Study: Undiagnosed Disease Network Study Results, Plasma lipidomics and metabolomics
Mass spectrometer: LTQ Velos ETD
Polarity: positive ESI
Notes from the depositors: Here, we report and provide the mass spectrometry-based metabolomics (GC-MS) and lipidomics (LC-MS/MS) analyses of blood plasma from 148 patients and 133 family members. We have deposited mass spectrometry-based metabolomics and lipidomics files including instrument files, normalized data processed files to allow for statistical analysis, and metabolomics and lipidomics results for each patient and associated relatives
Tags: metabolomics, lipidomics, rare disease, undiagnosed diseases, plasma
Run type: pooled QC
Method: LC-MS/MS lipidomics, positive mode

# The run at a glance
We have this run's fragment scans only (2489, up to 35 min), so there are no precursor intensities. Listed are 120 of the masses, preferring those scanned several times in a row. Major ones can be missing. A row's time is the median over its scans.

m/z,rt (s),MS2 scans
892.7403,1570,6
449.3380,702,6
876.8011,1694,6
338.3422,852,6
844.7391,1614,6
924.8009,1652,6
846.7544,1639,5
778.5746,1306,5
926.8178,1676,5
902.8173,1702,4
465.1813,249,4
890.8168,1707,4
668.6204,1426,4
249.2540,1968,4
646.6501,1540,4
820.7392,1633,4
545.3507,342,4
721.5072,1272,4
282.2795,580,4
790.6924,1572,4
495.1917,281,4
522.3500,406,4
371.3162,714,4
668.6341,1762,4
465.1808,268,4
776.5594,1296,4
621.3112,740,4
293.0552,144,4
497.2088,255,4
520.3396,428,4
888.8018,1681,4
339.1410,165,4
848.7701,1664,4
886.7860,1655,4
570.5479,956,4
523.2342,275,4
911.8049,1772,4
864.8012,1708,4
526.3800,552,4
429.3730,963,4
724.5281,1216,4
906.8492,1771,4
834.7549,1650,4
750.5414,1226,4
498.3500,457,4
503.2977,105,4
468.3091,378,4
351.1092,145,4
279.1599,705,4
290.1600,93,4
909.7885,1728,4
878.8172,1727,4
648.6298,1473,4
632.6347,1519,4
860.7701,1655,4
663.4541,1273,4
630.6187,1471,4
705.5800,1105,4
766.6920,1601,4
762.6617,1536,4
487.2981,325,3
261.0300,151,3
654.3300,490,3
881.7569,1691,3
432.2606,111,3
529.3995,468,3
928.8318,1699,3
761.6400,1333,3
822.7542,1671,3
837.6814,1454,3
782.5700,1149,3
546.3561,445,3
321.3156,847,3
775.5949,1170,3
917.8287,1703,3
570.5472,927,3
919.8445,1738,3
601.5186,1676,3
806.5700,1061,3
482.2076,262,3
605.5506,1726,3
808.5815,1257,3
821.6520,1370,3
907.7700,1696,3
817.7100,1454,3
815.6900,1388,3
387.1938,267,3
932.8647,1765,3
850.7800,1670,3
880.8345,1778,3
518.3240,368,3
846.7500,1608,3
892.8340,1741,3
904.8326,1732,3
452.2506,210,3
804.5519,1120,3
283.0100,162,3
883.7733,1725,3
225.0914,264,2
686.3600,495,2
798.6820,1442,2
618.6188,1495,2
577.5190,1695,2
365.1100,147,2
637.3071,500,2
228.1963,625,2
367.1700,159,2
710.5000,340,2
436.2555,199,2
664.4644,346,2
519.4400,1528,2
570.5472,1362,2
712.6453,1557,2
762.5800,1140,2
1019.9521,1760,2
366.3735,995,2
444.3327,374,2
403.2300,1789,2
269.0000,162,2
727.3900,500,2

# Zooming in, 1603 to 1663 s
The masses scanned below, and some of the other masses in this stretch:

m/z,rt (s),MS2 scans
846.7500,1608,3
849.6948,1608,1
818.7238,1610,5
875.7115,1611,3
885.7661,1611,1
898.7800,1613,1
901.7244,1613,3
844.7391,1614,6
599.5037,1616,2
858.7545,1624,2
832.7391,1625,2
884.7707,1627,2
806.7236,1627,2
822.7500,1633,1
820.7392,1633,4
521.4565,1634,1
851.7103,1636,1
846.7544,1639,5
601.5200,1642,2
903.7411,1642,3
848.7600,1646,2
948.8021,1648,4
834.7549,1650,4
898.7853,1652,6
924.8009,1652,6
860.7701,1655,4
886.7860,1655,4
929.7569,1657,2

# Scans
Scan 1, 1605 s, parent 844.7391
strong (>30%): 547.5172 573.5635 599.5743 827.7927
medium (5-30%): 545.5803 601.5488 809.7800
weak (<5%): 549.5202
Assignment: Ion formula C53H98NO6+; adduct and structure open. This scan alone may not settle the call.

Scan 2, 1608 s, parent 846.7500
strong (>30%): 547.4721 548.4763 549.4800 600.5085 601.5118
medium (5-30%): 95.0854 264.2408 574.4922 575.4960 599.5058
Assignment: Ion formula probably C53H98NO6+. What was isolated is the M+2 isotope of that ion.

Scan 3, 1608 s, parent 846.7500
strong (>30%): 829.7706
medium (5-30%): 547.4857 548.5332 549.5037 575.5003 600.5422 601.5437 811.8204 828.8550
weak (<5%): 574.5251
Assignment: Ion formula probably C53H98NO6+. What was isolated is the M+2 isotope of that ion.

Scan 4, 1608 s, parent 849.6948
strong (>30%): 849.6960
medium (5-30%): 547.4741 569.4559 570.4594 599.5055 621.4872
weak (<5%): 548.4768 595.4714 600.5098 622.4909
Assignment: Ion formula probably C53H94NaO6+.
Fragment ions: 547.4741 = C35H63O4+; 599.5055 = C39H67O4+; 621.4872 = C39H66NaO4+; 849.6960 = C53H94NaO6+ precursor

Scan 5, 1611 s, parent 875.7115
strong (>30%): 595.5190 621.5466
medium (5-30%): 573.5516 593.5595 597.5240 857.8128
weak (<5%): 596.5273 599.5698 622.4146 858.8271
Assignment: Ion formula C55H96NaO6+; adduct and structure open. This scan alone may not settle the call.

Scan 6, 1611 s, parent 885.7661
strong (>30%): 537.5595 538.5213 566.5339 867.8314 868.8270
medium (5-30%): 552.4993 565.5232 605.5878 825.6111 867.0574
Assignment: Ion formula probably C55H101N2O6+. This ion alone may not settle the call.

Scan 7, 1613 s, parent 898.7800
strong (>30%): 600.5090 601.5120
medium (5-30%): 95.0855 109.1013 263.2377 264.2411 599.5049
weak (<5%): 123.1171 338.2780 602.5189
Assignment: Ion formula C57H102NO6+; adduct and structure open. Confidence 0.95. Likely class: Glycerolipids. What was isolated is the M+2 isotope of that ion.

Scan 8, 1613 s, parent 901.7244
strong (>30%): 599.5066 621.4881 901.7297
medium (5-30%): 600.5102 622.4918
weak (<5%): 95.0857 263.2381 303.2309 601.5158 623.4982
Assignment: Ion formula probably C57H98NaO6+.
Fragment ions: 95.0857 = C7H11+; 263.2381 = C18H31O+; 599.5066 = C39H67O4+; 901.7297 = C57H98NaO6+ precursor

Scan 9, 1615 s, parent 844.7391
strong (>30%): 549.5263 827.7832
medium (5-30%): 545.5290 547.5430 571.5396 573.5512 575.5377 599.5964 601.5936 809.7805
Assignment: Ion formula C53H98NO6+; adduct and structure open. This scan alone may not settle the call. Confidence 0.97.
Fragment ions: 545.5290 = C37H69O2+; 547.5430 = C37H71O2+; 549.5263 = C36H69O3+; 573.5512 = C38H71NO2+•; 575.5377 = C38H71O3+; 599.5964 = C38H79O4+; 601.5936 = C41H77O2+

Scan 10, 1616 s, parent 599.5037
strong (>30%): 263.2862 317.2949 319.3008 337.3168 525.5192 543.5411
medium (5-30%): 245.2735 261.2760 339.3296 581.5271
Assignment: Ion formula probably C39H67O4+.

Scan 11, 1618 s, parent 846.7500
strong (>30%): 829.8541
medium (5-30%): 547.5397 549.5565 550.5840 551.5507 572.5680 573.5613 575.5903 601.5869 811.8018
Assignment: Ion formula probably C53H100NO6+. This scan alone may not settle the call.

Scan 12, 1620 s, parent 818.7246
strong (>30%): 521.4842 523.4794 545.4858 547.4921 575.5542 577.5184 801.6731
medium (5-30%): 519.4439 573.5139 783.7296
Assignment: Ion formula probably C51H96NO6+.

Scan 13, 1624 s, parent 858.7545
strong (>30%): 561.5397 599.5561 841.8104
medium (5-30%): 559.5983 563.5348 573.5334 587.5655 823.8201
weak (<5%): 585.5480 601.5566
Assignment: Ion formula probably C54H100NO6+. Some main peaks are unassigned, so the spectrum may be mixed.

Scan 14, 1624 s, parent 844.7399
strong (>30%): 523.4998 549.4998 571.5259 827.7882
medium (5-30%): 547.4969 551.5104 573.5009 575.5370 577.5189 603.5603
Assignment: Ion formula probably C53H98NO6+.

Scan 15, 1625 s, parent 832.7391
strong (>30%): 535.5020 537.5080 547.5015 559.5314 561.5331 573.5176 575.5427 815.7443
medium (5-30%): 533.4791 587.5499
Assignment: Ion formula probably C52H98NO6+.

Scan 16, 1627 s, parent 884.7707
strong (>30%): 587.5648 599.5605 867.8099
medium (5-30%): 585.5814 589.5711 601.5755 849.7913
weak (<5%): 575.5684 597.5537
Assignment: Ion formula probably C56H102NO6+. Some main peaks are unassigned, so the spectrum may be mixed.

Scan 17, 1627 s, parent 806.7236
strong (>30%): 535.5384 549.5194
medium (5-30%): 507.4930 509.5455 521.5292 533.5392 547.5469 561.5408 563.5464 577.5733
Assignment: Ion formula C50H96NO6+; adduct and structure open. This scan alone may not settle the call.

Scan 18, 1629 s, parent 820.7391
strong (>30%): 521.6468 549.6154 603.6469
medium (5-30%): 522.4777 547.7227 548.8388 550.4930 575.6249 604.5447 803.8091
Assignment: Ion formula probably C51H98NO6+.

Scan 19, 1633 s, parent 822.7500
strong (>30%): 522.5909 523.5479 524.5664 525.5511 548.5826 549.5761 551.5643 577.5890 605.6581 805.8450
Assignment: Ion formula probably C51H100NO6+. This scan alone may not settle the call.

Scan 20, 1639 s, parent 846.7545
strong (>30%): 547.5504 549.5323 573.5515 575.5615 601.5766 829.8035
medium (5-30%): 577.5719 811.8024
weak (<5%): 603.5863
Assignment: Ion formula probably C53H100NO6+.

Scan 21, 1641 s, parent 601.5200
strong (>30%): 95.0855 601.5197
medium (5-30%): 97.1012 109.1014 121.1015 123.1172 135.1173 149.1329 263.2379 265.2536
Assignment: Ion formula probably C39H69O4+. Confidence 0.85.
Fragment ions: 95.0855 = C7H11+; 97.1012 = C7H13+; 109.1014 = C8H13+; 121.1015 = C9H13+; 123.1172 = C9H15+; 135.1173 = C10H15+; 149.1329 = C11H17+; 263.2379 = C18H31O+; 265.2536 = C18H33O+; 601.5197 = C39H69O4+ precursor

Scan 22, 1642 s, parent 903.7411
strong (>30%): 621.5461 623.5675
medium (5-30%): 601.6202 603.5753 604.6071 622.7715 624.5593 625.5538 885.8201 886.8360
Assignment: Ion formula C57H100NaO6+; adduct and structure open. This scan alone may not settle the call.

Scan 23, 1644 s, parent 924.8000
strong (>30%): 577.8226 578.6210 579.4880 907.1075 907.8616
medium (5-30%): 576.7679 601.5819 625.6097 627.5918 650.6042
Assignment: Ion formula probably C59H106NO6+. Some main peaks are unassigned, so the spectrum may be mixed.

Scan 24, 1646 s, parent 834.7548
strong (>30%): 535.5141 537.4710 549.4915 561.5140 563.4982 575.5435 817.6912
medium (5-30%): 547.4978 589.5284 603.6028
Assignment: Ion formula C52H100NO6+; adduct and structure open.

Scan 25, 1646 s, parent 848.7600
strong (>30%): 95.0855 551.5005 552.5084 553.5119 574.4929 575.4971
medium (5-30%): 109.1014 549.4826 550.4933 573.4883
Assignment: Ion formula C53H100NO6+; adduct and structure open. What was isolated is the M+2 isotope of that ion.

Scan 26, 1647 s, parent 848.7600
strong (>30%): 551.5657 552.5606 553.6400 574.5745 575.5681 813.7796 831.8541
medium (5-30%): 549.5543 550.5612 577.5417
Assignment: Ion formula probably C53H100NO6+. What was isolated is the M+2 isotope of that ion.

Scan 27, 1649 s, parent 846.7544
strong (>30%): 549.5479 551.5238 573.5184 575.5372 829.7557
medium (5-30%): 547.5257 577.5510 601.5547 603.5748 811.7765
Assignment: Ion formula probably C53H100NO6+. This scan alone may not settle the call.

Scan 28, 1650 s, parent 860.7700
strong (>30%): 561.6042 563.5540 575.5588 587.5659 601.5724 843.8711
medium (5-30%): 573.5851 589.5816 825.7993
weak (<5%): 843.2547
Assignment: Ion formula probably C54H102NO6+.

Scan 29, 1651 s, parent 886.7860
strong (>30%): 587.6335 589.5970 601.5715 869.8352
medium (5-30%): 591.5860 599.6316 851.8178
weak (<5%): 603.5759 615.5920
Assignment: Ion formula probably C56H104NO6+.

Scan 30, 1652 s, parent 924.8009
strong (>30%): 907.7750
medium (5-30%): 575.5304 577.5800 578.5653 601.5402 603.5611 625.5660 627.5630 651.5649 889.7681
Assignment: Ion formula probably C59H106NO6+. This scan alone may not settle the call. Confidence 0.72.
Fragment ions: 575.5304 = C37H69NO3+•; 578.5653 = C41H72N+; 601.5402 = C36H73O6+; 889.7681 = C59H101O5+ (H2O + NH3 lost); 907.7750 = C59H103O6+ (NH3 lost)

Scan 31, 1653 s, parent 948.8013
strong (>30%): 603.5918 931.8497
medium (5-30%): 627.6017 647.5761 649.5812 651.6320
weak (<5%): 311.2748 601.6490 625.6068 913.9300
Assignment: Ion formula probably C61H106NO6+.

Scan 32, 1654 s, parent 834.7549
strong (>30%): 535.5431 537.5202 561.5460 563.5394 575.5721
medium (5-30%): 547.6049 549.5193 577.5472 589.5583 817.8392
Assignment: Ion formula probably C52H100NO6+.

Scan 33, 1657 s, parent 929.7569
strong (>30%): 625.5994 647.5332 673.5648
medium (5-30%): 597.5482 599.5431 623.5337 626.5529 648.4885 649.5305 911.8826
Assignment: Ion formula C59H102NaO6+; adduct and structure open. This scan alone may not settle the call.

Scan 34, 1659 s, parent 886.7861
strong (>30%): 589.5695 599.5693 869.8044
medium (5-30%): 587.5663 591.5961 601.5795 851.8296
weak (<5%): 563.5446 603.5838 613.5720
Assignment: Ion formula probably C56H104NO6+.

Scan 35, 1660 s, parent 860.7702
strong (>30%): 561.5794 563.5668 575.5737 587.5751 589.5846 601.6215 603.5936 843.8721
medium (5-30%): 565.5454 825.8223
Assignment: Ion formula probably C54H102NO6+.

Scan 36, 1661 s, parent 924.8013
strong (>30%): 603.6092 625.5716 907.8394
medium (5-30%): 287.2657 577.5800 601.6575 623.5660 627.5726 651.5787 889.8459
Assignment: Ion formula probably C59H106NO6+.
Fragment ions: 603.6092 = C41H79O2+; 627.5726 = C42H75O3+

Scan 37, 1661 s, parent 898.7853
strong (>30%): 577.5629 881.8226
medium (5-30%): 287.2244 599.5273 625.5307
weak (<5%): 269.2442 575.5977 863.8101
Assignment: Ion formula probably C57H104NO6+.

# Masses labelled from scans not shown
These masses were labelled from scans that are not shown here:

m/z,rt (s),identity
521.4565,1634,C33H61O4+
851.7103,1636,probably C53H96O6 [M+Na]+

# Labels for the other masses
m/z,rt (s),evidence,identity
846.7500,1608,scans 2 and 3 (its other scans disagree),perhaps an isotope peak of C53H98NO6+
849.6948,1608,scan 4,tentatively C53H94NaO6+
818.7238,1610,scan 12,tentatively C51H96NO6+
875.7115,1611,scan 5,probably C55H96NaO6+
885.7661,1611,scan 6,tentatively C55H101N2O6+
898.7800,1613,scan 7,perhaps an isotope peak of C57H102NO6+
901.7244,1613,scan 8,tentatively C57H98NaO6+
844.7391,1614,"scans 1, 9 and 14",probably C53H98NO6+
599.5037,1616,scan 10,tentatively C39H67O4+
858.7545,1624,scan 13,tentatively C54H100NO6+ (the spectrum may be mixed)
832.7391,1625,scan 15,tentatively C52H98NO6+
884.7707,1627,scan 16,tentatively C56H102NO6+ (the spectrum may be mixed)
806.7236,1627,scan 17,probably C50H96NO6+
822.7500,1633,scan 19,tentatively C51H100NO6+
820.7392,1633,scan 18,tentatively C51H98NO6+
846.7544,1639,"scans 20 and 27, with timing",probably [M+NH4]+ of the molecule that gives 851.7103 (C53H96O6)
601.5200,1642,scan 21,tentatively C39H69O4+
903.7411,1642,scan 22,probably C57H100NaO6+
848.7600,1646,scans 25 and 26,perhaps an isotope peak of C53H100NO6+
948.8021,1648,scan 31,tentatively C61H106NO6+
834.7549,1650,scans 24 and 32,probably C52H100NO6+
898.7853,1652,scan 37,tentatively C57H104NO6+
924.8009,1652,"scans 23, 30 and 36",tentatively C59H106NO6+ (the spectrum may be mixed)
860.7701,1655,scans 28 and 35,tentatively C54H102NO6+
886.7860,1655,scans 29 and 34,tentatively C56H104NO6+
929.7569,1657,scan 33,probably C59H102NaO6+

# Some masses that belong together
- At 1636 s, 2 masses probably come from one molecule, C53H96O6: 851.7103 [M+Na]+ and 846.7544 [M+NH4]+.